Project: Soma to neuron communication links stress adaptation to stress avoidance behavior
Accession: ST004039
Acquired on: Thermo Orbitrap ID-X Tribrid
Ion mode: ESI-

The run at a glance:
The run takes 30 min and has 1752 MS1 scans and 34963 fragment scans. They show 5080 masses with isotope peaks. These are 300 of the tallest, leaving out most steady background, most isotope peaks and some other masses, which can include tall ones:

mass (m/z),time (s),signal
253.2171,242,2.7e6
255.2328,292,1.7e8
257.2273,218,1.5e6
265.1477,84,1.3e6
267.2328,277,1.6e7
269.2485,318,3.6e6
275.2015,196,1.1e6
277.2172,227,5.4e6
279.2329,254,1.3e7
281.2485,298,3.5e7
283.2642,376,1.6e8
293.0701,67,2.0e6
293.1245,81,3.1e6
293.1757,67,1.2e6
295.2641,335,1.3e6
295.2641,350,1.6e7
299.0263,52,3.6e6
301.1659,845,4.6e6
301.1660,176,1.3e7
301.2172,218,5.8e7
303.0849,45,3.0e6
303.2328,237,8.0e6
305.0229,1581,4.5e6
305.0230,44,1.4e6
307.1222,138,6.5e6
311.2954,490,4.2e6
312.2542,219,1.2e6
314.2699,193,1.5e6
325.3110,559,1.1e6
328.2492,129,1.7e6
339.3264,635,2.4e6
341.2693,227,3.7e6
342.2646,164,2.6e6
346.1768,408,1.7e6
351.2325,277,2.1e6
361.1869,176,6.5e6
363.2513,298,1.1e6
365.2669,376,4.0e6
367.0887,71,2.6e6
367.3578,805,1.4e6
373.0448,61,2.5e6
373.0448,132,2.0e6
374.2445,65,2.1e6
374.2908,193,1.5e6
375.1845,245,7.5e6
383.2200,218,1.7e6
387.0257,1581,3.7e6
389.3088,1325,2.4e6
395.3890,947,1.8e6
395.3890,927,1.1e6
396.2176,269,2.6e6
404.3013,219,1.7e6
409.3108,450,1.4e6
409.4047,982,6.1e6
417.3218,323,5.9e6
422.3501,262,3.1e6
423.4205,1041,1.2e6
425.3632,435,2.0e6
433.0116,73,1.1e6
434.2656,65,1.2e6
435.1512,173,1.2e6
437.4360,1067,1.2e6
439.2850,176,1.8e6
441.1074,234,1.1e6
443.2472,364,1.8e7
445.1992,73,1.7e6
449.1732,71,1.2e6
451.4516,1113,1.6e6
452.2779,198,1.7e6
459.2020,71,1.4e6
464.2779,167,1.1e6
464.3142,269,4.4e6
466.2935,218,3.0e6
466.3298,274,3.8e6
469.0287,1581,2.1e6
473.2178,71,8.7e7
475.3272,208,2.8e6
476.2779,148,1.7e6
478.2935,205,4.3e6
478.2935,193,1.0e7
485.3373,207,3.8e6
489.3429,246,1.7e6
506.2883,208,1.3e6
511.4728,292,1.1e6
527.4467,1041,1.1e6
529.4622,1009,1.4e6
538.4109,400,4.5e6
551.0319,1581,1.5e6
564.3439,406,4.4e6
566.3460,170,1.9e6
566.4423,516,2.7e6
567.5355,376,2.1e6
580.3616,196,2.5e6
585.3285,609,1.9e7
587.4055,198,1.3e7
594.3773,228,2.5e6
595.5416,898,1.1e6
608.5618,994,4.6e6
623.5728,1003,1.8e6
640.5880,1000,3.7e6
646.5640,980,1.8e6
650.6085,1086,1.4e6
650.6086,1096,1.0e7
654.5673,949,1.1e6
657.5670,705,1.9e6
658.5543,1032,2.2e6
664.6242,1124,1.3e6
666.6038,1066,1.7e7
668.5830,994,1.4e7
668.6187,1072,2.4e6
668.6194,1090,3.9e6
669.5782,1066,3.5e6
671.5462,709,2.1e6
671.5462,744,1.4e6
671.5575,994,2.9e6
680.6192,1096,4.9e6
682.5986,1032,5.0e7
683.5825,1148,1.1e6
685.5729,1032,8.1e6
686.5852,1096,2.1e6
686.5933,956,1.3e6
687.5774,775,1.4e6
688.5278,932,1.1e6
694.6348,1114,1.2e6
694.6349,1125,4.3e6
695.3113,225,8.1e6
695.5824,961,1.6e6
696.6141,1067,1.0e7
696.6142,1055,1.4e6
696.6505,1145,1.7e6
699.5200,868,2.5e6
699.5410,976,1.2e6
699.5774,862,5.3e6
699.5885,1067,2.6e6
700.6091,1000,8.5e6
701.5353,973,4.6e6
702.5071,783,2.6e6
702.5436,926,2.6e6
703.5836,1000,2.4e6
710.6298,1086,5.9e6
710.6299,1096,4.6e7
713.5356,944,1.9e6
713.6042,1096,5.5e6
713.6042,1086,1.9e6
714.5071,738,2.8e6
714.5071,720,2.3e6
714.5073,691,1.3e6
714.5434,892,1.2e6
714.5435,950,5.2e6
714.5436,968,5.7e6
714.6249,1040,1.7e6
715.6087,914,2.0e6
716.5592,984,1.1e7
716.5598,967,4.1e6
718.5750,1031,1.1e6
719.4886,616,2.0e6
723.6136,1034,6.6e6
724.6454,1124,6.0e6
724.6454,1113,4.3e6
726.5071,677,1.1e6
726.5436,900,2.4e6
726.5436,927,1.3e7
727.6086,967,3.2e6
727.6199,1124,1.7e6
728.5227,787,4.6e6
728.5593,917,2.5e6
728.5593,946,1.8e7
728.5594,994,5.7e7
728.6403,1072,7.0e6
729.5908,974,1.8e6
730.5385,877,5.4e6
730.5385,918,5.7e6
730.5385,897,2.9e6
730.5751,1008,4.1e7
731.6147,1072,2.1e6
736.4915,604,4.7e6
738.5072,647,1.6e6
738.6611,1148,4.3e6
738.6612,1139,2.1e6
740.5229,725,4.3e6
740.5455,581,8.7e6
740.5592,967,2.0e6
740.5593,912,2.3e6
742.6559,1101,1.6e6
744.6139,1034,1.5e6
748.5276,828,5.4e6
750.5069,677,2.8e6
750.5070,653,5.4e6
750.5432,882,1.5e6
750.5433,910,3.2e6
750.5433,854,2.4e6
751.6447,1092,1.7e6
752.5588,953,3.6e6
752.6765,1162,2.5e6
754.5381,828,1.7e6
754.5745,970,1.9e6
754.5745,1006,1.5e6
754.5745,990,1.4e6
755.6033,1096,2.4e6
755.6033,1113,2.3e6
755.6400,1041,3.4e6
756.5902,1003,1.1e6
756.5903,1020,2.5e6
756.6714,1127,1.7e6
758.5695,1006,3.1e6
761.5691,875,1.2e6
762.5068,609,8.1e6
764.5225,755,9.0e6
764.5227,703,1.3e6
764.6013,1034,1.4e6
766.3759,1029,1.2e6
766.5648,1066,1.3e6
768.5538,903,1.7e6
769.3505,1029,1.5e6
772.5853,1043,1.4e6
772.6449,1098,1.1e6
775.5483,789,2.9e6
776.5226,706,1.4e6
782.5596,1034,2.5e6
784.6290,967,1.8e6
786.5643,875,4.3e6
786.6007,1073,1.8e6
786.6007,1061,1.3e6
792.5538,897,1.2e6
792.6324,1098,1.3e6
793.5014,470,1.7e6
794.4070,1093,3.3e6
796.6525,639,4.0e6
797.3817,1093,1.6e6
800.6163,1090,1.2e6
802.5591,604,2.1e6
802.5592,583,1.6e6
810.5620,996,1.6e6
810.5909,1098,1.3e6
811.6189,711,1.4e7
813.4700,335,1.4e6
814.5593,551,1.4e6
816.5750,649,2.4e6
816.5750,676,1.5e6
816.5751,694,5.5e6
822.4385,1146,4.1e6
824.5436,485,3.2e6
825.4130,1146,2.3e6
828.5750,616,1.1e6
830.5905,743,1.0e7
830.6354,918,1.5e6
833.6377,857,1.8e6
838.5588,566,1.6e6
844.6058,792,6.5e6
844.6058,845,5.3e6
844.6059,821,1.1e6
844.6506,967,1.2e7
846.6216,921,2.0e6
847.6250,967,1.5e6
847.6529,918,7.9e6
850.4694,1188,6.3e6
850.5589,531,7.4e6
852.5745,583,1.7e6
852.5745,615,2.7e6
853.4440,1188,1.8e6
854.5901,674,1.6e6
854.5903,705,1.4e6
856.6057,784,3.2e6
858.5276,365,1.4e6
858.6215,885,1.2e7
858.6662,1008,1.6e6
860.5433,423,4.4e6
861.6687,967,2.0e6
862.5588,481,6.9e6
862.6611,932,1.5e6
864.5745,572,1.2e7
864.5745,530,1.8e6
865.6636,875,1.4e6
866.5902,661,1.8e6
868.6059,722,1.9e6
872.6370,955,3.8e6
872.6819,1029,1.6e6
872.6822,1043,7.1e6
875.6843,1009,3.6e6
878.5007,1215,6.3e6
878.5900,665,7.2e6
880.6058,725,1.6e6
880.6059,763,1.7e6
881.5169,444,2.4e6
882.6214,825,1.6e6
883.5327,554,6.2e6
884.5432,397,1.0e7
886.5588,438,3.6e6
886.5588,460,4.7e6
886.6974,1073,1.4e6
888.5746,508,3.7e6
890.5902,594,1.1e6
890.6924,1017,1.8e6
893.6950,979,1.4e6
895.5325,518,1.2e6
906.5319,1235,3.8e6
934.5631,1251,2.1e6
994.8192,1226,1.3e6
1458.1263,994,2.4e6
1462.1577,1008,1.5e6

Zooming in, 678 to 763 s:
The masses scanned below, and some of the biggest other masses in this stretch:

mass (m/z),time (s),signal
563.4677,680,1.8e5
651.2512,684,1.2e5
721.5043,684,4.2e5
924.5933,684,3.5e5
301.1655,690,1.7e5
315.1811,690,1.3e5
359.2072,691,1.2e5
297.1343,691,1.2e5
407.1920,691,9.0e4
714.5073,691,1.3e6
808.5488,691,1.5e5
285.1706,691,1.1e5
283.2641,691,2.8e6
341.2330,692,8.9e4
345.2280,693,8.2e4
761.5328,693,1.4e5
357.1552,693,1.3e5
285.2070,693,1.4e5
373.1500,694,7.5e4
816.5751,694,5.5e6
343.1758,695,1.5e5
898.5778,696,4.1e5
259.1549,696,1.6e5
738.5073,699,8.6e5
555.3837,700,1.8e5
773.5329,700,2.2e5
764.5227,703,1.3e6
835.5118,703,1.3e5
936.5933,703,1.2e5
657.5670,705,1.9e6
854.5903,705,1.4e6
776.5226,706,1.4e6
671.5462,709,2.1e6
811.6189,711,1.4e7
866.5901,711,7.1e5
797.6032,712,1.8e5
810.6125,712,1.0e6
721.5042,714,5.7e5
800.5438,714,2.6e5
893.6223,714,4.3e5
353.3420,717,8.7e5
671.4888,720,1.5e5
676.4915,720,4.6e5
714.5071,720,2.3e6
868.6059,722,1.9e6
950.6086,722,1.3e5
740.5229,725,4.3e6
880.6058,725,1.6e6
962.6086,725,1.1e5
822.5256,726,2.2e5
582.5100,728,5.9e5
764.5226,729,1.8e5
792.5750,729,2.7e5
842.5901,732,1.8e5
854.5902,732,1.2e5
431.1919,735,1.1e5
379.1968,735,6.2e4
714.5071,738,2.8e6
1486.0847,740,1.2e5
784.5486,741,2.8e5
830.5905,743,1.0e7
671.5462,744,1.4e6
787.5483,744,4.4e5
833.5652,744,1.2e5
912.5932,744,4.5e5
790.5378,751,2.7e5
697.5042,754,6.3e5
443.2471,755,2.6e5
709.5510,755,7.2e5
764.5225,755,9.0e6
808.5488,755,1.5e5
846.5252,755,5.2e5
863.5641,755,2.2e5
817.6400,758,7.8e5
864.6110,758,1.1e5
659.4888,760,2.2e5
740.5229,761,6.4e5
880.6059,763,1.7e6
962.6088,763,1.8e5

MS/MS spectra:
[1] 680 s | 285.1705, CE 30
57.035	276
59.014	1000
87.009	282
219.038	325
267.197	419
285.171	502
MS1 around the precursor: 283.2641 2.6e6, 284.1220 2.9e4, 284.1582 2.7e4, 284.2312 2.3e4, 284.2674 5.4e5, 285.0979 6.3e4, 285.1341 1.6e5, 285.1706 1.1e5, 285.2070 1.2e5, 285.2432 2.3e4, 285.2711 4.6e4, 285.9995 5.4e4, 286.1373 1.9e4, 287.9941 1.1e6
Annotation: Best ion formula, uncertain: C15H25O5-. The spectrum may be mixed.
Peak formulas, by exact mass: 57.035: C3H5O-; 59.014: C2H3O2-; 87.009: C3H3O3- (loss of C12H22O2); 285.171: precursor

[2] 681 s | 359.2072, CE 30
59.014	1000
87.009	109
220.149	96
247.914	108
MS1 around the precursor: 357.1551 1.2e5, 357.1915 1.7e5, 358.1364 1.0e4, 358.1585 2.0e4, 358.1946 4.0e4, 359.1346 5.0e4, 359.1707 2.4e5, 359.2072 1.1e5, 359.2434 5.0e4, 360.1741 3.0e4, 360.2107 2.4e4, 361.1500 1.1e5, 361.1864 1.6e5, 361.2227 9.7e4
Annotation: Best ion formula, uncertain: C18H31O7-. The spectrum may be mixed.
Peak formulas, by exact mass: 59.014: C2H3O2-; 87.009: C3H3O3-

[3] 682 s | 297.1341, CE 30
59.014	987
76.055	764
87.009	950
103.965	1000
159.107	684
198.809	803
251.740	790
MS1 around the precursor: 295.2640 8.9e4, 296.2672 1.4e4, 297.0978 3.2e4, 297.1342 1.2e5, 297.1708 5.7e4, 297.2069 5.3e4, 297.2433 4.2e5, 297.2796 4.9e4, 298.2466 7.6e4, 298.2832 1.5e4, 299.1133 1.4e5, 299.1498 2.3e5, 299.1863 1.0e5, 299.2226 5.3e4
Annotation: Best ion formula, uncertain: C15H21O6-. This ion alone may not settle the call. The spectrum may be mixed.

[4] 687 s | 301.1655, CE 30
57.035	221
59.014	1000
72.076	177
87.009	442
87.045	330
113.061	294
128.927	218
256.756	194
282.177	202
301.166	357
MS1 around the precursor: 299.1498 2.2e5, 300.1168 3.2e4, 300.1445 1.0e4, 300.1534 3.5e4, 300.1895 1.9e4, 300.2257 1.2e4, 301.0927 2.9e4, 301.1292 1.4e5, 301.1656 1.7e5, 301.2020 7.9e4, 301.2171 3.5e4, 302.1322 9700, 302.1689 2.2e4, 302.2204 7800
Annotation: Composition C15H25O6-; not identified further.
Peak formulas, by exact mass: 57.035: C3H5O-; 59.014: C2H3O2-; 87.009: C3H3O3-; 87.045: C4H7O2-; 113.061: C6H9O2- (loss of C9H16O4); 301.166: precursor

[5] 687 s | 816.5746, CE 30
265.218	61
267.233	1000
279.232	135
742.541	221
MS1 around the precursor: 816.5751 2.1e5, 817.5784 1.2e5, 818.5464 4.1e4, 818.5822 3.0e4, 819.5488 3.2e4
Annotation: PC 17:1_17:1, C42H80NO8P, [M+CH3COO]-; phosphatidylcholine by its class-specific fragments.
Peak formulas, by exact mass: 265.218: C17H29O2-; 267.233: C17H31O2-; 742.541: C41H77NO8P- (loss of C3H6O2)

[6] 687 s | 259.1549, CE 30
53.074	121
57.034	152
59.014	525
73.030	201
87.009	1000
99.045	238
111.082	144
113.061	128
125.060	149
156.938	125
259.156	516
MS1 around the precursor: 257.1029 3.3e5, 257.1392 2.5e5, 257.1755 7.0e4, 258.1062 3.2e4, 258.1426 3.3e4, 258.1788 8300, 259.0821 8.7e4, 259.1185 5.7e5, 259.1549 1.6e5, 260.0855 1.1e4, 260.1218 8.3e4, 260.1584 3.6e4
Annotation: Composition C13H23O5-; not identified further.
Peak formulas, by exact mass: 57.034: C3H5O-; 59.014: C2H3O2-; 73.030: C3H5O2- (loss of C10H18O3); 87.009: C3H3O3- (loss of C10H20O2); 99.045: C5H7O2- (loss of C8H16O3); 111.082: C7H11O- (loss of C6H12O4); 113.061: C6H9O2- (loss of C7H14O3); 259.156: precursor

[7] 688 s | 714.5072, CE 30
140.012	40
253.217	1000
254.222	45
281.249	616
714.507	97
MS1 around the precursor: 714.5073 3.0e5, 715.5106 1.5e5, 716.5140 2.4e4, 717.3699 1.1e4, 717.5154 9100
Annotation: Lipid: PE 16:1_18:1 (C39H74NO8P, [M-H]-).
Peak formulas, by exact mass: 140.012: C2H7NO4P-; 253.217: C16H29O2-; 281.249: C18H33O2-; 714.507: precursor

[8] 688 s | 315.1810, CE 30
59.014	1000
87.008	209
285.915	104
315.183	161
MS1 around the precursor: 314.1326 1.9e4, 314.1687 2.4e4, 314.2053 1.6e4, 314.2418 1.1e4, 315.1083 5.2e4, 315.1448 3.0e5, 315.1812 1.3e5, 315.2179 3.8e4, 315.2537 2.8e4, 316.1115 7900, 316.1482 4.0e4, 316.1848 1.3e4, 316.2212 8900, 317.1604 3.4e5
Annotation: Composition C16H27O6-; not identified further.
Peak formulas, by exact mass: 59.014: C2H3O2-; 87.008: C3H3O3-; 315.183: precursor

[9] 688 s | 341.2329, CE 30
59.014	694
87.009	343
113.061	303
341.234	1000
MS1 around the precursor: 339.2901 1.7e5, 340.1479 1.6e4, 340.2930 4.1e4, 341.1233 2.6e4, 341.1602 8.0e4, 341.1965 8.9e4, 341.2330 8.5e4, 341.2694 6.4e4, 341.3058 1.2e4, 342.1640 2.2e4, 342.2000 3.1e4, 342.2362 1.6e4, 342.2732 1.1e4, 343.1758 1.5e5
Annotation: Composition C19H33O5-; not identified further.
Peak formulas, by exact mass: 59.014: C2H3O2-; 87.009: C3H3O3-; 113.061: C6H9O2-; 341.234: precursor

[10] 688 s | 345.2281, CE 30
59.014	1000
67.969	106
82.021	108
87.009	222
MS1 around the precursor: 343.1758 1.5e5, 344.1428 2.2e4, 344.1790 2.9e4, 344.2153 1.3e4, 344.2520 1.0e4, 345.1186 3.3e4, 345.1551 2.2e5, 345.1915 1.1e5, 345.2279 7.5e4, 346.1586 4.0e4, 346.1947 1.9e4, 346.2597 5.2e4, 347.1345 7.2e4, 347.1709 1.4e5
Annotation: Composition C18H33O6-; not identified further.
Peak formulas, by exact mass: 59.014: C2H3O2-; 87.009: C3H3O3-

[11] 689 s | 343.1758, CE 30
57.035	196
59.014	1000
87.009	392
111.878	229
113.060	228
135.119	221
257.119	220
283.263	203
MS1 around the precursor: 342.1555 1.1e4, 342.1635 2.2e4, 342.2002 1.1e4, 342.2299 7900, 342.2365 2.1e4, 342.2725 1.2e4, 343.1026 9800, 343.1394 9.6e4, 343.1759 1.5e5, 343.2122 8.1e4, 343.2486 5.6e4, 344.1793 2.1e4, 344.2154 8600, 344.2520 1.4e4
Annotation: Composition C17H27O7-; not identified further.
Peak formulas, by exact mass: 57.035: C3H5O-; 59.014: C2H3O2-; 87.009: C3H3O3-; 113.060: C6H9O2-; 135.119: C10H15-; 257.119: C16H17O3-

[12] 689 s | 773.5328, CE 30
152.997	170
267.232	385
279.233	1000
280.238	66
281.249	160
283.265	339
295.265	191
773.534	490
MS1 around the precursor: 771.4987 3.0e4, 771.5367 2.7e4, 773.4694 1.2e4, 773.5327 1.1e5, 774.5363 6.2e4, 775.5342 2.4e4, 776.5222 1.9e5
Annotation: phosphatidylglycerol (or its isomer BMP); PG 36:2; C42H79O10P; [M-H]-. Only the total of carbons and double bonds is known.
Peak formulas, by exact mass: 152.997: C3H6O5P-; 267.232: C17H31O2-; 279.233: C18H31O2-; 281.249: C18H33O2-; 773.534: precursor

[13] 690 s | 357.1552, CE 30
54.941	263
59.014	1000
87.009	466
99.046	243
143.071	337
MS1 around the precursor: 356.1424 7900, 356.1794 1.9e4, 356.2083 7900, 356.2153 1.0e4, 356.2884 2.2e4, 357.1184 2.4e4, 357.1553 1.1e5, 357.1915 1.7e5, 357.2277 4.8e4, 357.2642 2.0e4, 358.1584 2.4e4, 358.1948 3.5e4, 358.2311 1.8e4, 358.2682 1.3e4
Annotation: Composition C17H25O8-; not identified further.
Peak formulas, by exact mass: 59.014: C2H3O2-; 87.009: C3H3O3-; 99.046: C5H7O2-; 143.071: C7H11O3-

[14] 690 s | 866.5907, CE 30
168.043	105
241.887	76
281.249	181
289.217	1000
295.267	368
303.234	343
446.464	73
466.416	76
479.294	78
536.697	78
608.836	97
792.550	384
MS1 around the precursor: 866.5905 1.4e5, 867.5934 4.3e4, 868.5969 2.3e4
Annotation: phosphatidylcholine; PC 18:1_20:4; C46H82NO8P; [M+CH3COO]-.
Peak formulas, by exact mass: 168.043: C4H11NO4P-; 281.249: C18H33O2-; 289.217: C19H29O2-; 303.234: C20H31O2-; 479.294: C27H44O5P-

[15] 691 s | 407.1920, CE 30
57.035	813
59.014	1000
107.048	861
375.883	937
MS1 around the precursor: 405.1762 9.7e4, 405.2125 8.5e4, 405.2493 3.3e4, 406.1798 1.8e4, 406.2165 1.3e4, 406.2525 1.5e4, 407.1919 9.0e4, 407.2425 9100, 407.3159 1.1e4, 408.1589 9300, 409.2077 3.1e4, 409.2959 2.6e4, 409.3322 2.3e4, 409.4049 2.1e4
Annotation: Composition C18H31O10-; not identified further. This ion alone may not settle the call.
Peak formulas, by exact mass: 57.035: C3H5O-; 59.014: C2H3O2-

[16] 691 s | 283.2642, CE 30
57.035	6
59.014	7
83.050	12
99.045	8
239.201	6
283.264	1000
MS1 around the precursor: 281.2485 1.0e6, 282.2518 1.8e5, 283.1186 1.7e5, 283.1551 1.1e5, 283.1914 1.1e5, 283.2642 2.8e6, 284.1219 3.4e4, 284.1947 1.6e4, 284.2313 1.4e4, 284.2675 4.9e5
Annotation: Composition C18H35O2-; not identified further. Class: Fatty Acyls. May be an in-source fragment.
Peak formulas, by exact mass: 57.035: C3H5O-; 59.014: C2H3O2-; 83.050: C5H7O-; 99.045: C5H7O2- (loss of C13H28); 239.201: C15H27O2- (loss of C3H8); 283.264: precursor

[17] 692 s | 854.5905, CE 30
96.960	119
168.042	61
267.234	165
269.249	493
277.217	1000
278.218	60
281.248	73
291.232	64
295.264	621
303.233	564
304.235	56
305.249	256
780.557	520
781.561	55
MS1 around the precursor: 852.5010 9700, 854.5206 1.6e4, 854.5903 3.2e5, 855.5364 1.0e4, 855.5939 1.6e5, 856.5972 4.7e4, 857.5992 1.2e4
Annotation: Level 3: PC 37:4 | C45H82NO8P | [M+CH3COO]-. Sum composition; the individual chains are not resolved.
Peak formulas, by exact mass: 168.042: C4H11NO4P-; 269.249: C17H33O2-; 277.217: C18H29O2-; 281.248: C18H33O2-; 295.264: C19H35O2-; 303.233: C20H31O2-; 305.249: C20H33O2-; 780.557: C44H79NO8P- (loss of C3H6O2)

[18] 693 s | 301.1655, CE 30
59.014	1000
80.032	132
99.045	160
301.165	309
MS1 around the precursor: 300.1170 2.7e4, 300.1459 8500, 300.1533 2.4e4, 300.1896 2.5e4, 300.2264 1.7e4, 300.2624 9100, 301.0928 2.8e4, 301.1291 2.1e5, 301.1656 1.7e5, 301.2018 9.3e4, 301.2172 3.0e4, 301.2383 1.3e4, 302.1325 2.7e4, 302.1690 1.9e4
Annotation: Composition C15H25O6-; not identified further.
Peak formulas, by exact mass: 59.014: C2H3O2-; 99.045: C5H7O2-; 301.165: precursor

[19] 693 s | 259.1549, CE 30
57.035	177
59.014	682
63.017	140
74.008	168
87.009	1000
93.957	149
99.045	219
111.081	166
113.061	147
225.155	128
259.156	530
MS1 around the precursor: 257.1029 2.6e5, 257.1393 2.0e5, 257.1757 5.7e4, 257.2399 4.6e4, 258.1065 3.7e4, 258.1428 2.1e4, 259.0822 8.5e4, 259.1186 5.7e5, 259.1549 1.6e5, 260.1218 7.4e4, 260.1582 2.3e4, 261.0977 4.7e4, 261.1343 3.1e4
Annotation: Composition C13H23O5-; not identified further.
Peak formulas, by exact mass: 57.035: C3H5O-; 59.014: C2H3O2-; 87.009: C3H3O3- (loss of C10H20O2); 99.045: C5H7O2- (loss of C8H16O3); 111.081: C7H11O- (loss of C6H12O4); 113.061: C6H9O2- (loss of C7H14O3); 259.156: precursor

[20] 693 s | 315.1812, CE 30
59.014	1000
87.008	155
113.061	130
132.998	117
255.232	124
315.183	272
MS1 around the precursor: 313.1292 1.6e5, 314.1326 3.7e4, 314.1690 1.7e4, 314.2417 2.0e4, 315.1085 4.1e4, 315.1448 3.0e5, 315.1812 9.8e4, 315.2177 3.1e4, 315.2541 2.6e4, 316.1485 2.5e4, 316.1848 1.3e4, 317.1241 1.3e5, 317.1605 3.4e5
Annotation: Composition C16H27O6-; not identified further.
Peak formulas, by exact mass: 59.014: C2H3O2-; 87.008: C3H3O3-; 113.061: C6H9O2-; 315.183: precursor

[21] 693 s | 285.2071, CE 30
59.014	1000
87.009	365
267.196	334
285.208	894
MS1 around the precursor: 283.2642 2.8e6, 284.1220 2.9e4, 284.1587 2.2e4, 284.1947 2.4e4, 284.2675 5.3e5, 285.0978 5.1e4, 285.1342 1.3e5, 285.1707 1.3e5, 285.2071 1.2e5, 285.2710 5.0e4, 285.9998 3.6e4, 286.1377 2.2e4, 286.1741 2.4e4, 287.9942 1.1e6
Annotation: Composition C16H29O4-; not identified further.
Peak formulas, by exact mass: 59.014: C2H3O2-; 87.009: C3H3O3- (loss of C13H26O); 267.196: C16H27O3- (loss of H2O); 285.208: precursor

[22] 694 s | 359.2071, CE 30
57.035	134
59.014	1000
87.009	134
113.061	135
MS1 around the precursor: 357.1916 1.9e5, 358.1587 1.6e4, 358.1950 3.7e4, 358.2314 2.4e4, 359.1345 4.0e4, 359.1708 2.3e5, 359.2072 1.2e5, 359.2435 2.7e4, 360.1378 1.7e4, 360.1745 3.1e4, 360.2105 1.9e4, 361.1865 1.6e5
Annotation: Composition C18H31O7-; not identified further.
Peak formulas, by exact mass: 57.035: C3H5O-; 59.014: C2H3O2-; 87.009: C3H3O3-; 113.061: C6H9O2-

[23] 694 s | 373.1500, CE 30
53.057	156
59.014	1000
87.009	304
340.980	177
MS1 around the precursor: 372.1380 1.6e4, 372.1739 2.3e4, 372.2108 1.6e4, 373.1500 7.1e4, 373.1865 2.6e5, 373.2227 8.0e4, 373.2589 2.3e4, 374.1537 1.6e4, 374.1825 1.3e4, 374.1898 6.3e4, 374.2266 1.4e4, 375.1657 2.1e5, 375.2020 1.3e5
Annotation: Composition C17H25O9-; not identified further.
Peak formulas, by exact mass: 59.014: C2H3O2-; 87.009: C3H3O3-

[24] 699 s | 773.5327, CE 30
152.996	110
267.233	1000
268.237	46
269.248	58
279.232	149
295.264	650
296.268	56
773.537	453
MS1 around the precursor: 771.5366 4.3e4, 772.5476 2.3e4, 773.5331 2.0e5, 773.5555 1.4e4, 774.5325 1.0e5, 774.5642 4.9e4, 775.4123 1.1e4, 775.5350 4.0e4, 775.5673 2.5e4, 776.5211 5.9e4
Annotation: The fragments point to phosphatidylglycerol (or its isomer BMP): PG 17:1_19:1, C42H79O10P, [M-H]-. Double-bond positions are not determined.
Peak formulas, by exact mass: 152.996: C3H6O5P-; 267.233: C17H31O2-; 269.248: C17H33O2-; 279.232: C18H31O2-; 295.264: C19H35O2-; 773.537: precursor

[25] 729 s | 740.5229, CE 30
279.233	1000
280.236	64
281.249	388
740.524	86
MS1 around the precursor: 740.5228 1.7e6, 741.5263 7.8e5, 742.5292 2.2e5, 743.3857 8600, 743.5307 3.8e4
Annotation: phosphatidylethanolamine; PE 18:1_18:2; C41H76NO8P; [M-H]-.
Peak formulas, by exact mass: 279.233: C18H31O2-; 281.249: C18H33O2-; 740.524: precursor

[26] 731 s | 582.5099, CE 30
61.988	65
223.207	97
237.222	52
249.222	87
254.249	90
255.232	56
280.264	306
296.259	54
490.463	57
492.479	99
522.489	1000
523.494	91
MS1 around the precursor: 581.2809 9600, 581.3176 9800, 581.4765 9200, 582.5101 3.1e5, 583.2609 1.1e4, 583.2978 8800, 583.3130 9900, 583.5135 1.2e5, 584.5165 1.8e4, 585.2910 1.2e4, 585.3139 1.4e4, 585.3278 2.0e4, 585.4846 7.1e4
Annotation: Lipid Cer 33:1;O2 (C33H65NO3, [M+CH3COO]-); chains and positions are not fixed.
Peak formulas, by exact mass: 223.207: C15H27O-; 237.222: C16H29O-; 249.222: C17H29O-; 254.249: C16H32NO-; 255.232: C16H31O2-; 280.264: C18H34NO-; 296.259: C18H34NO2-; 490.463: C32H60NO2- (loss of C3H8O3); 492.479: C32H62NO2- (loss of C3H6O3); 522.489: C33H64NO3- (loss of C2H4O2)

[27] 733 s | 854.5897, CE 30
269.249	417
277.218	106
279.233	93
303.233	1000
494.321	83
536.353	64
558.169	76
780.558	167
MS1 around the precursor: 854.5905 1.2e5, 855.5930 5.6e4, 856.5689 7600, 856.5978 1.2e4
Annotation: Lipid: PC 17:0_20:4 (C45H82NO8P, [M+CH3COO]-). Double-bond positions are not determined.
Peak formulas, by exact mass: 269.249: C17H33O2-; 277.218: C18H29O2-; 279.233: C18H31O2-; 303.233: C20H31O2-

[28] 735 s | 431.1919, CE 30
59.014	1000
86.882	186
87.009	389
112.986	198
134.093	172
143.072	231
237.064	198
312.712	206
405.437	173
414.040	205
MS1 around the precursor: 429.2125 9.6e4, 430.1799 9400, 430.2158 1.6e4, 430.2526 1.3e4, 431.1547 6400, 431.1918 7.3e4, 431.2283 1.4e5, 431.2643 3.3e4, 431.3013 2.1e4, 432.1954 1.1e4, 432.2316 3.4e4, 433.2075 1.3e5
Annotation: Best ion formula, uncertain: C20H31O10-. A better scan would help confirm this. The spectrum may be mixed.
Peak formulas, by exact mass: 59.014: C2H3O2-; 87.009: C3H3O3-; 143.072: C7H11O3-

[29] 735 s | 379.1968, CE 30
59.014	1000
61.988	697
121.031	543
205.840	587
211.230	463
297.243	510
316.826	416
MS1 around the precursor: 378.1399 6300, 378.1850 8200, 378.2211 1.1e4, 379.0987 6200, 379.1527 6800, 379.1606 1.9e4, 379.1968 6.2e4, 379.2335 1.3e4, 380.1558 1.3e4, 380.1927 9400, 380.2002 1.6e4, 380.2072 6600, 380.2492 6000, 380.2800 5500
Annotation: Best ion formula, uncertain: C17H31O9-. A better scan would help confirm this. Some main peaks are unassigned, so the spectrum may be mixed.

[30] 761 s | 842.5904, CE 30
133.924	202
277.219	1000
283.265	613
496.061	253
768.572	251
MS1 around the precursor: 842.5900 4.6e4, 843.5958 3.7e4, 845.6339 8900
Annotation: Composition C46H85NO10P-; not identified further.

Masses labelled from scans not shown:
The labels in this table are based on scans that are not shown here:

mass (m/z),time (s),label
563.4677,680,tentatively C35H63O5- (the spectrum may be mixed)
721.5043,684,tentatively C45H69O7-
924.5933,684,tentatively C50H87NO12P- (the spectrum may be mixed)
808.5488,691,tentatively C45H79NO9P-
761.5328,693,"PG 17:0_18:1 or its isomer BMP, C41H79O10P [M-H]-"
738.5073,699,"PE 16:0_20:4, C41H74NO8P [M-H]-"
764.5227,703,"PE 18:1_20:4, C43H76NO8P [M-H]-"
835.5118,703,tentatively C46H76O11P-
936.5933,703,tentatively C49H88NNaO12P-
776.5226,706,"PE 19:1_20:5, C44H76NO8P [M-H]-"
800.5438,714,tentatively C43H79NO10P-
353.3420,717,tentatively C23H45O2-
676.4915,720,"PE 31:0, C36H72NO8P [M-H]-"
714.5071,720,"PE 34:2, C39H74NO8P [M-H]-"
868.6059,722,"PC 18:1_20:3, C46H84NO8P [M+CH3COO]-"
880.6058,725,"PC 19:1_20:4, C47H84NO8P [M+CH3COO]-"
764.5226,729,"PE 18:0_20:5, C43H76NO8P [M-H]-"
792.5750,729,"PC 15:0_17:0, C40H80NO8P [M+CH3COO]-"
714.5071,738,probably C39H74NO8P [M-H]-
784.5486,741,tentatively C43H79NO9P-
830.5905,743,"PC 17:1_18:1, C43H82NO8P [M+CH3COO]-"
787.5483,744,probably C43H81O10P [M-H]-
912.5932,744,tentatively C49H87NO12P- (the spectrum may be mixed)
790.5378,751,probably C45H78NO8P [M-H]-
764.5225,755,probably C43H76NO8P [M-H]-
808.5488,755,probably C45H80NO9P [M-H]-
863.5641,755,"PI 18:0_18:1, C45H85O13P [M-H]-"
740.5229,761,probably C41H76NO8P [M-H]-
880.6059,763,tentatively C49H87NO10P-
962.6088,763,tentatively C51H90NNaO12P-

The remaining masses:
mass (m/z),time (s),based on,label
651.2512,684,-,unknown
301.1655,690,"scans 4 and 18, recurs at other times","C15H25O6- (perhaps background, or a peak's tail)"
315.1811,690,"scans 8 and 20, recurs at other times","C16H27O6- (perhaps background, or a peak's tail)"
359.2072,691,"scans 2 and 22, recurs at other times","tentatively C18H31O7- (the spectrum may be mixed) (perhaps background, or a peak's tail)"
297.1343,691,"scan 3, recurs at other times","tentatively C15H21O6- (the spectrum may be mixed) (perhaps background, or a peak's tail)"
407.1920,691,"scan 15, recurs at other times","probably C18H31O10- (perhaps background, or a peak's tail)"
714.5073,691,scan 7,"PE 16:1_18:1, C39H74NO8P [M-H]-"
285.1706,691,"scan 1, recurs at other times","tentatively C15H25O5- (the spectrum may be mixed) (perhaps background, or a peak's tail)"
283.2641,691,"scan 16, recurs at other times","C18H35O2- (perhaps background, or a peak's tail)"
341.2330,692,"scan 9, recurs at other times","C19H33O5- (perhaps background, or a peak's tail)"
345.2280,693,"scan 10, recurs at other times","C18H33O6- (perhaps background, or a peak's tail)"
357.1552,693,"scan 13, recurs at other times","C17H25O8- (perhaps background, or a peak's tail)"
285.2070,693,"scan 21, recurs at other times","C16H29O4- (perhaps background, or a peak's tail)"
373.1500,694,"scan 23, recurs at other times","C17H25O9- (perhaps background, or a peak's tail)"
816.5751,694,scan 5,"PC 17:1_17:1, C42H80NO8P [M+CH3COO]-"
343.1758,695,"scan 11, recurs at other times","C17H27O7- (perhaps background, or a peak's tail)"
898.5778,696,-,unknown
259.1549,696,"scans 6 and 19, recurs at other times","C13H23O5- (perhaps background, or a peak's tail)"
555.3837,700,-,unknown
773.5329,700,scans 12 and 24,"PG 36:2 or its isomer BMP, C42H79O10P [M-H]-"
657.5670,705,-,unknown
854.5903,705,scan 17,"PC 37:4, C45H82NO8P [M+CH3COO]-"
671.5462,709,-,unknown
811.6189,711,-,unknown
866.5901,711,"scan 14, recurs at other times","PC 18:1_20:4, C46H82NO8P [M+CH3COO]- (perhaps background, or a peak's tail)"
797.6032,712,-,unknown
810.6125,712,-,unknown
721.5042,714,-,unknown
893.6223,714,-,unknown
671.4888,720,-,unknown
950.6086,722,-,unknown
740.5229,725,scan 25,"PE 18:1_18:2, C41H76NO8P [M-H]-"
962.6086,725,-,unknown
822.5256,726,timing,probably [M-H+CH3COONa]- of the molecule that gives 740.5229 (PE 18:1_18:2)
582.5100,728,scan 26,"Cer 33:1;O2, C33H65NO3 [M+CH3COO]-"
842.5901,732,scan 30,probably C46H85NO10P-
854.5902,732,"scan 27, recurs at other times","PC 17:0_20:4, C45H82NO8P [M+CH3COO]- (perhaps background, or a peak's tail)"
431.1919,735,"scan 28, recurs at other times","tentatively C20H31O10- (the spectrum may be mixed) (perhaps background, or a peak's tail)"
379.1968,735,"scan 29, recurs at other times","tentatively C17H31O9- (the spectrum may be mixed) (perhaps background, or a peak's tail)"
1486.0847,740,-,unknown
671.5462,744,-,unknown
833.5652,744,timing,probably [M+NO3]- of the molecule that gives 830.5905 (PC 17:1_18:1)
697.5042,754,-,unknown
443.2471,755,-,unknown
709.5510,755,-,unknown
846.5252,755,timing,probably [M-H+CH3COONa]- of the molecule that gives 764.5225 (C43H76NO8P)
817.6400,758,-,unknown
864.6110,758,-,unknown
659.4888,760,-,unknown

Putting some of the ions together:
- At 725 s, 2 masses probably come from one molecule, PE 18:1_18:2 (C41H76NO8P): 740.5229 [M-H]- and 822.5256 [M-H+CH3COONa]-.
- At 743 s, 2 masses probably come from one molecule, PC 17:1_18:1 (C43H82NO8P): 830.5905 [M+CH3COO]- and 833.5652 [M+NO3]-.
- At 755 s, 2 masses probably come from one molecule, C43H76NO8P: 764.5225 [M-H]- and 846.5252 [M-H+CH3COONa]-.